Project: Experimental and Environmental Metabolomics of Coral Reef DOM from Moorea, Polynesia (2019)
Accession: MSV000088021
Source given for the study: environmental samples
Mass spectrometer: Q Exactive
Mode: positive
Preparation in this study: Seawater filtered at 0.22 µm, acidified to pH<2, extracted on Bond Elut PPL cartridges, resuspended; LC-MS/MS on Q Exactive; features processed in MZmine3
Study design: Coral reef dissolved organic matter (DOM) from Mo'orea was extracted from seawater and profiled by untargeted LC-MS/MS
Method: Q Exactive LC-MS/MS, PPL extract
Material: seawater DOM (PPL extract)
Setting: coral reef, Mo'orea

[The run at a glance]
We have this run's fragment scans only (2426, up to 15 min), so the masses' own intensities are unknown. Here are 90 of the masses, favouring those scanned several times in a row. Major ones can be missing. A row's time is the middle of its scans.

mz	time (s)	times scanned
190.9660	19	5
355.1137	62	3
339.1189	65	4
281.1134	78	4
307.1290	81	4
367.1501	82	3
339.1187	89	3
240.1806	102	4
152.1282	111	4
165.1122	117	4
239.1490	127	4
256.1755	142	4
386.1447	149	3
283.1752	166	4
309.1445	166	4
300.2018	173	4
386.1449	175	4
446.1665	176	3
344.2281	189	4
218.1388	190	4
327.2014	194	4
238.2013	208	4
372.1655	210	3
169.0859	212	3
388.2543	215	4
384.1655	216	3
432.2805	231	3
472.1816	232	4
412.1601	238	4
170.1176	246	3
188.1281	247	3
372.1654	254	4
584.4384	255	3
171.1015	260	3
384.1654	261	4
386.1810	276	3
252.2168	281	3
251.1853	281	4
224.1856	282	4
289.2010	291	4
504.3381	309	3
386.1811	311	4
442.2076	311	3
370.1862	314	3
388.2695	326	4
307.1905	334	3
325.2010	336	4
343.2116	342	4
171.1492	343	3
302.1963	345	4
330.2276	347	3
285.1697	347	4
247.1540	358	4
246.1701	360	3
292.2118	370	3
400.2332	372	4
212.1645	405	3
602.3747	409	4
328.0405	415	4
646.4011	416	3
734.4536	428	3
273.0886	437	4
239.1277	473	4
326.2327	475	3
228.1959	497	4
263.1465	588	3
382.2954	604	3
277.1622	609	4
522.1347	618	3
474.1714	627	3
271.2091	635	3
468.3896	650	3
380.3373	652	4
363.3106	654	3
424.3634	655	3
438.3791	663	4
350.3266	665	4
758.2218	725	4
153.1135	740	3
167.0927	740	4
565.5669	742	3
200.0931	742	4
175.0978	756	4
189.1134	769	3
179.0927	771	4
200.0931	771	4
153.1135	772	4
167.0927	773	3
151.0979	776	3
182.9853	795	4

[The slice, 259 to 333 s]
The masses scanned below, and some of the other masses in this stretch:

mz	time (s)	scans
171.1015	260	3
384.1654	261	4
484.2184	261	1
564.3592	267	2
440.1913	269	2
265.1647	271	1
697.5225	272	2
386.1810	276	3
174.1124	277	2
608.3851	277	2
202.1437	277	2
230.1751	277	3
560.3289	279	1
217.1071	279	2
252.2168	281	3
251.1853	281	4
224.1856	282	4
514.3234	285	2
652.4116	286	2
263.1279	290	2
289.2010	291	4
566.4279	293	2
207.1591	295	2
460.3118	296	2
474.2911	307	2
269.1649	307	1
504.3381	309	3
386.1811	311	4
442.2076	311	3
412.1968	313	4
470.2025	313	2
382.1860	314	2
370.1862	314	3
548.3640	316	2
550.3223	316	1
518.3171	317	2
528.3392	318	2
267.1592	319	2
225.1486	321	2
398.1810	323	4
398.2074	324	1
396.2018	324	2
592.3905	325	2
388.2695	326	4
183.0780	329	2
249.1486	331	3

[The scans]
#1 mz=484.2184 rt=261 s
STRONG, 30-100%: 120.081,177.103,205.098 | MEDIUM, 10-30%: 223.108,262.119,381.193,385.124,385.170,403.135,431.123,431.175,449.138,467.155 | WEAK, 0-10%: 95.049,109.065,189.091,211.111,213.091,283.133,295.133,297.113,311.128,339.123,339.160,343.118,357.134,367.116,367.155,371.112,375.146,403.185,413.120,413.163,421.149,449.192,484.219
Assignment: C24H30N5O6+; most likely C24H29N5O6 as [M+H]+. No structure assigned.
Annotated peaks:
  m/z 484.219 precursor
  m/z 381.193 C21H25N4O3+
  m/z 375.146 C21H19N4O3+
  m/z 343.118 C19H19O6+
  m/z 339.123 C20H19O5+
  m/z 311.128 C19H19O4+
  m/z 297.113 C18H17O4+
  m/z 295.133 C19H19O3+
  m/z 283.133 C18H19O3+
  m/z 262.119 C13H16N3O3+
  m/z 223.108 C11H15N2O3+
  m/z 213.091 C14H13O2+
  m/z 211.111 C15H15O+
  m/z 205.098 C11H13N2O2+
  m/z 189.091 C12H13O2+
  m/z 177.103 C10H13N2O+
  m/z 120.081 C8H10N+
  m/z 109.065 C7H9O+
  m/z 95.049 C6H7O+

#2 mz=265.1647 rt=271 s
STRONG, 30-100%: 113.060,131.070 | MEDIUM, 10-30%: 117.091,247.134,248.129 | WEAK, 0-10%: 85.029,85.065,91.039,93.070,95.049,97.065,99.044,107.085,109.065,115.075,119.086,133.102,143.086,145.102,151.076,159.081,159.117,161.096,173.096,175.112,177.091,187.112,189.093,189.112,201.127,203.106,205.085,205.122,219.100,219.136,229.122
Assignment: C12H25O6+; most likely C12H24O6 as [M+H]+. No structure assigned.
Annotated peaks:
  m/z 189.112 C9H17O4+ (C3H8O2 lost)
  m/z 161.096 C11H13O+
  m/z 145.102 C11H13+
  m/z 131.070 C6H11O3+
  m/z 119.086 C9H11+
  m/z 117.091 C6H13O2+
  m/z 115.075 C6H11O2+
  m/z 113.060 C6H9O2+
  m/z 109.065 C7H9O+
  m/z 99.044 C5H7O2+
  m/z 97.065 C6H9O+
  m/z 91.039 C3H7O3+
  m/z 85.029 C4H5O2+

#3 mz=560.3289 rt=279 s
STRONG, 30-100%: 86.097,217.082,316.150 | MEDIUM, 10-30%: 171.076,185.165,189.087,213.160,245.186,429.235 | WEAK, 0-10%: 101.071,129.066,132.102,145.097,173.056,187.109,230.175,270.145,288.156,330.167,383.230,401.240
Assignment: C25H46N5O9+; most likely C25H45N5O9 as [M+H]+. No structure assigned. Class: Carboxylic acids and derivatives.
Annotated peaks:
  m/z 429.235 C19H33N4O7+
  m/z 401.240 C18H33N4O6+
  m/z 316.150 C13H22N3O6+
  m/z 288.156 C12H22N3O5+
  m/z 270.145 C12H20N3O4+
  m/z 245.186 C12H25N2O3+
  m/z 217.082 C8H13N2O5+
  m/z 213.160 C11H21N2O2+
  m/z 189.087 C7H13N2O4+
  m/z 185.165 C10H21N2O+
  m/z 171.076 C7H11N2O3+
  m/z 145.097 C6H13N2O2+
  m/z 129.066 C5H9N2O2+
  m/z 86.097 C5H12N+

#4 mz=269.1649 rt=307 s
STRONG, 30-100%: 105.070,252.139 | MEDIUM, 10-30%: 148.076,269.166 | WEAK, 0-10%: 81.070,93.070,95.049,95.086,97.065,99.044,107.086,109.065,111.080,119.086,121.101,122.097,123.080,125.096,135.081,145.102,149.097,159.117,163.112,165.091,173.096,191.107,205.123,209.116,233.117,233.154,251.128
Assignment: C17H21N2O+; most likely C17H20N2O as [M+H]+. No structure assigned.
Annotated peaks:
  m/z 269.166 precursor
  m/z 252.139 C17H18NO+ (NH3 lost)
  m/z 148.076 C9H10NO+
  m/z 123.080 C8H11O+
  m/z 122.097 C8H12N+
  m/z 107.086 C8H11+
  m/z 105.070 C8H9+
Structure candidates for C17H20N2O [M+H]+, most likely first:
  32% 2-(2-aminoethyl)-N-(2-phenylethyl)benzamide, NCCc1ccccc1C(=O)NCCc1ccccc1
  4% 2-[2-(aminomethyl)phenyl]-N-(2-phenylethyl)acetamide, NCc1ccccc1CC(=O)NCCc1ccccc1
  64% not listed

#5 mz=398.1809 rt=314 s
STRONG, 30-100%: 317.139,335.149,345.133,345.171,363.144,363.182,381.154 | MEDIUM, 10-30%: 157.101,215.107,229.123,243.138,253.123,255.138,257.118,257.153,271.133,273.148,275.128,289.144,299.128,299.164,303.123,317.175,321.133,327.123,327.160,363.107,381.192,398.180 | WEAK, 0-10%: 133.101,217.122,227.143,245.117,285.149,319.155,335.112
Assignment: C19H28NO8+; most likely C19H24O8 as [M+NH4]+. No structure assigned.
Annotated peaks:
  m/z 398.180 precursor
  m/z 381.154 C19H25O8+ (NH3 lost)
  m/z 363.144 C19H23O7+ (H2O + NH3 lost)
  m/z 345.133 C19H21O6+ (2 H2O + NH3 lost)
  m/z 335.149 C18H23O6+ (CH5NO2 lost)
  m/z 335.112 C17H19O7+
  m/z 327.123 C19H19O5+
  m/z 321.133 C17H21O6+ (C2H7NO2 lost)
  m/z 319.155 C18H23O5+ (CH5NO3 lost)
  m/z 317.139 C18H21O5+
  m/z 303.123 C17H19O5+
  m/z 299.128 C18H19O4+
  m/z 289.144 C17H21O4+
  m/z 285.149 C18H21O3+
  m/z 275.128 C16H19O4+
  m/z 273.148 C17H21O3+
  m/z 271.133 C17H19O3+
  m/z 257.153 C17H21O2+
  m/z 257.118 C16H17O3+
  m/z 255.138 C17H19O2+
  m/z 253.123 C17H17O2+
  m/z 245.117 C15H17O3+
  m/z 243.138 C16H19O2+
  m/z 229.123 C15H17O2+
  m/z 227.143 C16H19O+
  m/z 217.122 C14H17O2+
  m/z 215.107 C14H15O2+
  m/z 157.101 C12H13+
  m/z 133.101 C10H13+

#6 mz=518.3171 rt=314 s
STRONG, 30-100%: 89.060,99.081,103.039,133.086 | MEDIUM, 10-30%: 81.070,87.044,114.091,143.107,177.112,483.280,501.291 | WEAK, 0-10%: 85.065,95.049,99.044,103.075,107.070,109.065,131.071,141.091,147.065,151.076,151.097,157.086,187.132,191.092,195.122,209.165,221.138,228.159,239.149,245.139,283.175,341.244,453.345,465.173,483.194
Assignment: C22H48NO12+; most likely C22H44O12 as [M+NH4]+. No structure assigned.
Annotated peaks:
  m/z 501.291 C22H45O12+ (NH3 lost)
  m/z 483.280 C22H43O11+ (H2O + NH3 lost)
  m/z 239.149 C10H23O6+
  m/z 228.159 C12H22NO3+
  m/z 195.122 C8H19O5+
  m/z 191.092 C8H15O5+
  m/z 177.112 C8H17O4+
  m/z 157.086 C8H13O3+
  m/z 147.065 C6H11O4+
  m/z 143.107 C8H15O2+
  m/z 133.086 C6H13O3+
  m/z 131.071 C6H11O3+
  m/z 103.075 C5H11O2+
  m/z 103.039 C4H7O3+
  m/z 99.081 C6H11O+
  m/z 89.060 C4H9O2+
  m/z 87.044 C4H7O2+
  m/z 81.070 C6H9+

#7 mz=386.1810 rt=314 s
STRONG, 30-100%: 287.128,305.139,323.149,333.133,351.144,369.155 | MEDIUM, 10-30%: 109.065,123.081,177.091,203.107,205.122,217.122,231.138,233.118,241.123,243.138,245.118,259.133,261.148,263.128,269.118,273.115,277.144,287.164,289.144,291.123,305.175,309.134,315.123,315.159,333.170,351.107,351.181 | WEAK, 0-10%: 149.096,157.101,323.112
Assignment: C18H28NO8+; most likely C18H24O8 as [M+NH4]+. No structure assigned.
Annotated peaks:
  m/z 369.155 C18H25O8+ (NH3 lost)
  m/z 351.144 C18H23O7+ (H2O + NH3 lost)
  m/z 333.133 C18H21O6+ (2 H2O + NH3 lost)
  m/z 323.149 C17H23O6+ (CH5NO2 lost)
  m/z 323.112 C16H19O7+
  m/z 315.123 C18H19O5+
  m/z 309.134 C16H21O6+ (C2H7NO2 lost)
  m/z 305.139 C17H21O5+
  m/z 291.123 C16H19O5+
  m/z 289.144 C17H21O4+
  m/z 287.128 C17H19O4+
  m/z 277.144 C16H21O4+
  m/z 269.118 C17H17O3+
  m/z 263.128 C15H19O4+
  m/z 261.148 C16H21O3+
  m/z 259.133 C16H19O3+
  m/z 245.118 C15H17O3+
  m/z 243.138 C16H19O2+
  m/z 241.123 C16H17O2+
  m/z 233.118 C14H17O3+
  m/z 231.138 C15H19O2+
  m/z 217.122 C14H17O2+
  m/z 205.122 C13H17O2+
  m/z 203.107 C13H15O2+
  m/z 177.091 C11H13O2+
  m/z 157.101 C12H13+
  m/z 149.096 C10H13O+
  m/z 123.081 C8H11O+
  m/z 109.065 C7H9O+

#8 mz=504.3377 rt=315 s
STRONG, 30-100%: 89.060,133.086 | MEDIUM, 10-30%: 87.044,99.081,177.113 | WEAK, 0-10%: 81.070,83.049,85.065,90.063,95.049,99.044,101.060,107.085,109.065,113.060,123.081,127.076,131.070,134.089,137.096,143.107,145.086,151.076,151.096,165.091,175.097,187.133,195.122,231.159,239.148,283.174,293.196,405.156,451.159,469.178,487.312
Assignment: C22H50NO11+; most likely C22H46O11 as [M+NH4]+. No structure assigned.
Annotated peaks:
  m/z 487.312 C22H47O11+ (NH3 lost)
  m/z 231.159 C12H23O4+
  m/z 195.122 C8H19O5+
  m/z 177.113 C8H17O4+
  m/z 145.086 C7H13O3+
  m/z 143.107 C8H15O2+
  m/z 133.086 C6H13O3+
  m/z 131.070 C6H11O3+
  m/z 101.060 C5H9O2+
  m/z 99.081 C6H11O+
  m/z 99.044 C5H7O2+
  m/z 89.060 C4H9O2+
  m/z 87.044 C4H7O2+
  m/z 81.070 C6H9+

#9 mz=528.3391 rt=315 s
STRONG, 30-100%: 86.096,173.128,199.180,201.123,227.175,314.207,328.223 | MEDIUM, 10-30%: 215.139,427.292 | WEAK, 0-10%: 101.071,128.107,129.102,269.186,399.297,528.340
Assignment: C25H46N5O7+; most likely C25H45N5O7 as [M+H]+. No structure assigned. Class: Carboxylic acids and derivatives.
Annotated peaks:
  m/z 528.340 precursor
  m/z 427.292 C21H39N4O5+
  m/z 328.223 C16H30N3O4+
  m/z 314.207 C15H28N3O4+
  m/z 269.186 C14H25N2O3+
  m/z 227.175 C12H23N2O2+
  m/z 215.139 C10H19N2O3+
  m/z 201.123 C9H17N2O3+
  m/z 199.180 C11H23N2O+
  m/z 173.128 C8H17N2O2+
  m/z 101.071 C4H9N2O+
  m/z 86.096 C5H12N+

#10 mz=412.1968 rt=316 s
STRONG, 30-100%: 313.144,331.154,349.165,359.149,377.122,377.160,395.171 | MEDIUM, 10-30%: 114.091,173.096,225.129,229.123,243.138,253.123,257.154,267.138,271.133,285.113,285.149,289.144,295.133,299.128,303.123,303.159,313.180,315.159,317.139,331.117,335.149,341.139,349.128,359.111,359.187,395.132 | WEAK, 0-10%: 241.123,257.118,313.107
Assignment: C20H30NO8+; most likely C20H26O8 as [M+NH4]+. No structure assigned.
Annotated peaks:
  m/z 395.171 C20H27O8+ (NH3 lost)
  m/z 377.160 C20H25O7+ (H2O + NH3 lost)
  m/z 359.149 C20H23O6+ (2 H2O + NH3 lost)
  m/z 349.165 C19H25O6+ (CH5NO2 lost)
  m/z 349.128 C18H21O7+
  m/z 341.139 C20H21O5+
  m/z 335.149 C18H23O6+ (C2H7NO2 lost)
  m/z 331.154 C19H23O5+
  m/z 331.117 C18H19O6+
  m/z 317.139 C18H21O5+
  m/z 315.159 C19H23O4+
  m/z 313.144 C19H21O4+
  m/z 313.107 C18H17O5+
  m/z 303.159 C18H23O4+
  m/z 303.123 C17H19O5+
  m/z 299.128 C18H19O4+
  m/z 295.133 C19H19O3+
  m/z 289.144 C17H21O4+
  m/z 285.149 C18H21O3+
  m/z 285.113 C17H17O4+
  m/z 271.133 C17H19O3+
  m/z 267.138 C18H19O2+
  m/z 257.154 C17H21O2+
  m/z 253.123 C17H17O2+
  m/z 243.138 C16H19O2+
  m/z 229.123 C15H17O2+
  m/z 173.096 C12H13O+

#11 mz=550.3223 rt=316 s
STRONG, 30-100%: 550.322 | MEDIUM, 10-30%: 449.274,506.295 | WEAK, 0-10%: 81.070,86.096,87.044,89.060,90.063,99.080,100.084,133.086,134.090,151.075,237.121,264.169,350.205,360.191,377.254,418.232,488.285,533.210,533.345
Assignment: Elutes with scan 9, and the two masses fit one molecule, C25H45N5O7, as [M+H]+ there and [M+Na]+ here. So this ion is probably C25H45N5NaO7+.
Annotated peaks:
  m/z 550.322 precursor
  m/z 506.295 C23H41N5NaO6+ (C2H4O lost)
  m/z 488.285 C23H39N5NaO5+ (C2H6O2 lost)
  m/z 449.274 C21H38N4NaO5+
  m/z 418.232 C20H33N3NaO5+
  m/z 350.205 C16H29N3NaO4+
  m/z 237.121 C10H18N2NaO3+
  m/z 99.080 C6H11O+
  m/z 87.044 C4H7O2+

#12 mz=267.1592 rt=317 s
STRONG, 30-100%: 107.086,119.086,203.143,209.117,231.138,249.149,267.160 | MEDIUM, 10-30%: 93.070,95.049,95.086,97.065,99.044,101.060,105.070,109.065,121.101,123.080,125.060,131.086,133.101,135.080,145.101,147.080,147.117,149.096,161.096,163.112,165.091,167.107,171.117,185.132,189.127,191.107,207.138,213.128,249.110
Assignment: Composition C15H23O4+; not identified further.
Annotated peaks:
  m/z 267.160 precursor
  m/z 249.149 C15H21O3+ (H2O lost)
  m/z 231.138 C15H19O2+ (2 H2O lost)
  m/z 213.128 C15H17O+ (3 H2O lost)
  m/z 209.117 C12H17O3+ (C3H6O lost)
  m/z 207.138 C13H19O2+ (C2H4O2 lost)
  m/z 203.143 C14H19O+ (CH2O2 + H2O lost)
  m/z 191.107 C12H15O2+ (C3H8O2 lost)
  m/z 189.127 C13H17O+ (C2H6O3 lost)
  m/z 185.132 C14H17+
  m/z 171.117 C13H15+
  m/z 167.107 C10H15O2+
  m/z 165.091 C10H13O2+
  m/z 163.112 C11H15O+
  m/z 161.096 C11H13O+
  m/z 149.096 C10H13O+
  m/z 147.117 C11H15+
  m/z 147.080 C10H11O+
  m/z 145.101 C11H13+
  m/z 135.080 C9H11O+
  m/z 133.101 C10H13+
  m/z 131.086 C10H11+
  m/z 125.060 C7H9O2+
  m/z 123.080 C8H11O+
  m/z 121.101 C9H13+
  m/z 119.086 C9H11+
  m/z 109.065 C7H9O+
  m/z 107.086 C8H11+
  m/z 105.070 C8H9+
  m/z 101.060 C5H9O2+
  m/z 99.044 C5H7O2+
  m/z 97.065 C6H9O+
  m/z 95.086 C7H11+
  m/z 95.049 C6H7O+
  m/z 93.070 C7H9+

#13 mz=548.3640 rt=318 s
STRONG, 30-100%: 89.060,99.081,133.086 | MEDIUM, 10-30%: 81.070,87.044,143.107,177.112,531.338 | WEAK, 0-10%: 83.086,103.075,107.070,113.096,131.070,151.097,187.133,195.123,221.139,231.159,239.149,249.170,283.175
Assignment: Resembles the [M+NH4]+ spectrum of undecaethylene glycol (OCCOCCOCCOCCOCCOCCOCCOCCOCCOCCOCCO, m/z 520.3328); the precursor differs by +C2H4. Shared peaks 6, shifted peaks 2. So [M+NH4]+ of C24H50O12. Treat the relationship as a lead only.
Annotated peaks:
  m/z 531.338 C24H51O12+ (NH3 lost)
  m/z 249.170 C12H25O5+
  m/z 221.139 C10H21O5+
  m/z 177.112 C8H17O4+
  m/z 133.086 C6H13O3+
  m/z 131.070 C6H11O3+
  m/z 89.060 C4H9O2+
  m/z 87.044 C4H7O2+

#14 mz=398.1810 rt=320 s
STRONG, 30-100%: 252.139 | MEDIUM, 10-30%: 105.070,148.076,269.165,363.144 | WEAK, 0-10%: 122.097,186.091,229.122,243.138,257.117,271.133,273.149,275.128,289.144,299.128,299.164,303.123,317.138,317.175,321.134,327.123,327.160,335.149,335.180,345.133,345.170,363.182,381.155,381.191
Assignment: Composition C19H28NO8+; not identified further.
Annotated peaks:
  m/z 381.155 C19H25O8+ (NH3 lost)
  m/z 363.144 C19H23O7+ (H2O + NH3 lost)
  m/z 345.133 C19H21O6+ (2 H2O + NH3 lost)
  m/z 335.149 C18H23O6+ (CH5NO2 lost)
  m/z 317.138 C18H21O5+
  m/z 299.128 C18H19O4+
  m/z 252.139 C17H18NO+
  m/z 186.091 C12H12NO+
  m/z 105.070 C8H9+

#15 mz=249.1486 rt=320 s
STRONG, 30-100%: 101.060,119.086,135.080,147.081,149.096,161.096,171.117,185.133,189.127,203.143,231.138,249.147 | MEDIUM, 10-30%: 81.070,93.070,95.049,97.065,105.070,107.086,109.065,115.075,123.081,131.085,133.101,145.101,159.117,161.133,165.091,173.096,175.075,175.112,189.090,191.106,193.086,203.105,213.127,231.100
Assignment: Tentative: parthenolide (C15H20O3, [M+H]+), C1CC=C(C)CCC2C(=C)C(=O)OC2C2OC12C, or a close isomer. Alternative with the same formula: Damsin (C=C1C(=O)OC2C1CCC(C)C1CCC(=O)C12C).
Annotated peaks:
  m/z 249.147 precursor
  m/z 231.138 C15H19O2+ (H2O lost)
  m/z 213.127 C15H17O+ (2 H2O lost)
  m/z 203.143 C14H19O+ (CH2O2 lost)
  m/z 191.106 C12H15O2+ (C3H6O lost)
  m/z 189.127 C13H17O+ (C2H4O2 lost)
  m/z 189.090 C12H13O2+ (C3H8O lost)
  m/z 185.133 C14H17+ (CH2O2 + H2O lost)
  m/z 175.112 C12H15O+ (C3H6O2 lost)
  m/z 175.075 C11H11O2+ (C4H10O lost)
  m/z 173.096 C12H13O+ (C3H8O2 lost)
  m/z 171.117 C13H15+ (C2H6O3 lost)
  m/z 161.133 C12H17+ (C3H4O3 lost)
  m/z 161.096 C11H13O+ (C4H8O2 lost)
  m/z 159.117 C12H15+ (C3H6O3 lost)
  m/z 147.081 C10H11O+
  m/z 145.101 C11H13+
  m/z 133.101 C10H13+
  m/z 131.085 C10H11+
  m/z 123.081 C8H11O+
  m/z 119.086 C9H11+
  m/z 109.065 C7H9O+
  m/z 107.086 C8H11+
  m/z 105.070 C8H9+
  m/z 93.070 C7H9+
  m/z 81.070 C6H9+

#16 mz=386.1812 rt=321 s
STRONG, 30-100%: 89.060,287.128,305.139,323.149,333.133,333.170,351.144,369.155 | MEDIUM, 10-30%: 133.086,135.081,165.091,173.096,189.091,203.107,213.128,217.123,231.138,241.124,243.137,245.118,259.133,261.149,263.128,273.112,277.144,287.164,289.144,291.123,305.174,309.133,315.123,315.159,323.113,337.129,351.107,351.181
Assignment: C18H28NO8+; most likely C18H24O8 as [M+NH4]+. No structure assigned.
Annotated peaks:
  m/z 369.155 C18H25O8+ (NH3 lost)
  m/z 351.144 C18H23O7+ (H2O + NH3 lost)
  m/z 337.129 C17H21O7+
  m/z 333.133 C18H21O6+ (2 H2O + NH3 lost)
  m/z 323.149 C17H23O6+ (CH5NO2 lost)
  m/z 323.113 C16H19O7+
  m/z 315.123 C18H19O5+
  m/z 309.133 C16H21O6+ (C2H7NO2 lost)
  m/z 305.139 C17H21O5+
  m/z 291.123 C16H19O5+
  m/z 289.144 C17H21O4+
  m/z 287.128 C17H19O4+
  m/z 277.144 C16H21O4+
  m/z 273.112 C16H17O4+
  m/z 263.128 C15H19O4+
  m/z 261.149 C16H21O3+
  m/z 259.133 C16H19O3+
  m/z 245.118 C15H17O3+
  m/z 231.138 C15H19O2+
  m/z 217.123 C14H17O2+
  m/z 213.128 C15H17O+
  m/z 203.107 C13H15O2+
  m/z 189.091 C12H13O2+
  m/z 173.096 C12H13O+
  m/z 165.091 C10H13O2+
  m/z 135.081 C9H11O+
  m/z 133.086 C6H13O3+
  m/z 89.060 C4H9O2+

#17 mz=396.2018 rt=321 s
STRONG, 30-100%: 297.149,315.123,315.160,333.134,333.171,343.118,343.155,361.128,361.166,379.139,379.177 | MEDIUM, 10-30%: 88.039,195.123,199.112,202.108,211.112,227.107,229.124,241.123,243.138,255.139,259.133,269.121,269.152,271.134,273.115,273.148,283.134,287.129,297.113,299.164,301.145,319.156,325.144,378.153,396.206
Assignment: C20H30NO7+; most likely C20H26O7 as [M+NH4]+. No structure assigned.
Annotated peaks:
  m/z 396.206 precursor
  m/z 361.166 C20H25O6+ (H2O + NH3 lost)
  m/z 343.155 C20H23O5+ (2 H2O + NH3 lost)
  m/z 333.171 C19H25O5+ (CH5NO2 lost)
  m/z 333.134 C18H21O6+
  m/z 325.144 C20H21O4+
  m/z 315.160 C19H23O4+
  m/z 315.123 C18H19O5+
  m/z 301.145 C18H21O4+
  m/z 299.164 C19H23O3+
  m/z 297.149 C19H21O3+
  m/z 297.113 C18H17O4+
  m/z 287.129 C17H19O4+
  m/z 283.134 C18H19O3+
  m/z 259.133 C16H19O3+
  m/z 255.139 C17H19O2+
  m/z 243.138 C16H19O2+
  m/z 211.112 C15H15O+
  m/z 202.108 C9H16NO4+
  m/z 199.112 C14H15O+
  m/z 195.123 C8H19O5+

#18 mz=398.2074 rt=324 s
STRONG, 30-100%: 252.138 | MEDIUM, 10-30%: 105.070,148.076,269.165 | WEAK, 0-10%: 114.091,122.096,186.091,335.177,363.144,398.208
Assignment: C22H28N3O4+; most likely C22H27N3O4 as [M+H]+. No structure assigned.
Annotated peaks:
  m/z 398.208 precursor
  m/z 269.165 C17H21N2O+
  m/z 252.138 C17H18NO+
  m/z 186.091 C12H12NO+
  m/z 148.076 C9H10NO+
  m/z 122.096 C8H12N+
  m/z 105.070 C8H9+
Structure candidates, most likely first:
  8% CN(CCc1cccc(C(=O)NC(CCC(N)=O)C(=O)O)c1)Cc1ccccc1 as [M+H]+ (in silico)
  5% CC(C=CC(=O)NC(CCC(N)=O)C(=O)O)=CC(C)C(=O)c1ccc(N(C)C)cc1 as [M+H-H2O]+
  87% not listed

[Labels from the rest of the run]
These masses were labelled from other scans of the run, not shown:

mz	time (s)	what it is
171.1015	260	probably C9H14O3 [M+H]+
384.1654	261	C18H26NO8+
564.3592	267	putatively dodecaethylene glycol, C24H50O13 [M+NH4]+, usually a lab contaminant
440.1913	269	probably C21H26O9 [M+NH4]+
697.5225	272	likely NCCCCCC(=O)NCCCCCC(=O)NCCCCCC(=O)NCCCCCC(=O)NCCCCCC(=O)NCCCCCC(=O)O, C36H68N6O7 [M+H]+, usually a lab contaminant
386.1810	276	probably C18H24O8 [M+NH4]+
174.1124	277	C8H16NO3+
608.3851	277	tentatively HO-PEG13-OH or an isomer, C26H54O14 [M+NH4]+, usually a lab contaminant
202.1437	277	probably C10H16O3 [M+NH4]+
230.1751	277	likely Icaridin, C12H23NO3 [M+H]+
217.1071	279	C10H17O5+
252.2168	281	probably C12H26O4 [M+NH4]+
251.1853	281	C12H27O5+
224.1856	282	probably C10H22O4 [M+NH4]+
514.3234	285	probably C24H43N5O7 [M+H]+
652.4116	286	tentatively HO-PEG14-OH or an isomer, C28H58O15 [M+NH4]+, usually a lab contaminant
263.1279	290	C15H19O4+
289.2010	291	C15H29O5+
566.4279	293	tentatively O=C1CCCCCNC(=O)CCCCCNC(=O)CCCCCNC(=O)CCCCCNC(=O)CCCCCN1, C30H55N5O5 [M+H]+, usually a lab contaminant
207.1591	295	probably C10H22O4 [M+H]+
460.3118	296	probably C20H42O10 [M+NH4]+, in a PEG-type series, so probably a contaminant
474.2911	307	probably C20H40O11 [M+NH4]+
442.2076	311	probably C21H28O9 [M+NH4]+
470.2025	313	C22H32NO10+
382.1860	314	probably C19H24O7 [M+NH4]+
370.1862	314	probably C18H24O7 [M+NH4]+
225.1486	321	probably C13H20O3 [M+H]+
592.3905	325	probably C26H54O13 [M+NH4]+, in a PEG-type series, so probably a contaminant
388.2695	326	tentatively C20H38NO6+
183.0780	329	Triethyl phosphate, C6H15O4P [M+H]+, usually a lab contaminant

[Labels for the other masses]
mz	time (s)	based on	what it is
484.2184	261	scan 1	probably C24H29N5O6 [M+H]+
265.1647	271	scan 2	probably C12H24O6 [M+H]+
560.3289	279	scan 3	probably C25H45N5O9 [M+H]+
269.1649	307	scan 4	probably C17H20N2O [M+H]+
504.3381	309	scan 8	probably C22H46O11 [M+NH4]+, in a PEG-type series, so probably a contaminant
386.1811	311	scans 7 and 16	probably C18H24O8 [M+NH4]+
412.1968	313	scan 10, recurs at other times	probably C20H26O8 [M+NH4]+ (perhaps background, or a peak's tail)
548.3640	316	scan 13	probably C24H50O12 [M+NH4]+, in a PEG-type series, so probably a contaminant
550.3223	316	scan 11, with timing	probably [M+Na]+ of the molecule that gives 528.3392 (C25H45N5O7)
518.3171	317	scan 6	probably C22H44O12 [M+NH4]+
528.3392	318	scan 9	probably C25H45N5O7 [M+H]+
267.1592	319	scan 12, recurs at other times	C15H23O4+ (perhaps background, or a peak's tail)
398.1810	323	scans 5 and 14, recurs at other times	probably C19H24O8 [M+NH4]+ (perhaps background, or a peak's tail)
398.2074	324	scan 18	probably C22H27N3O4 [M+H]+
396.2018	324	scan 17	probably C20H26O7 [M+NH4]+
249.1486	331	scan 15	tentatively parthenolide or an isomer, C15H20O3 [M+H]+

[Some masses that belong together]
- At 318 s, 2 masses probably come from one molecule, C25H45N5O7: 528.3392 [M+H]+ and 550.3223 [M+Na]+.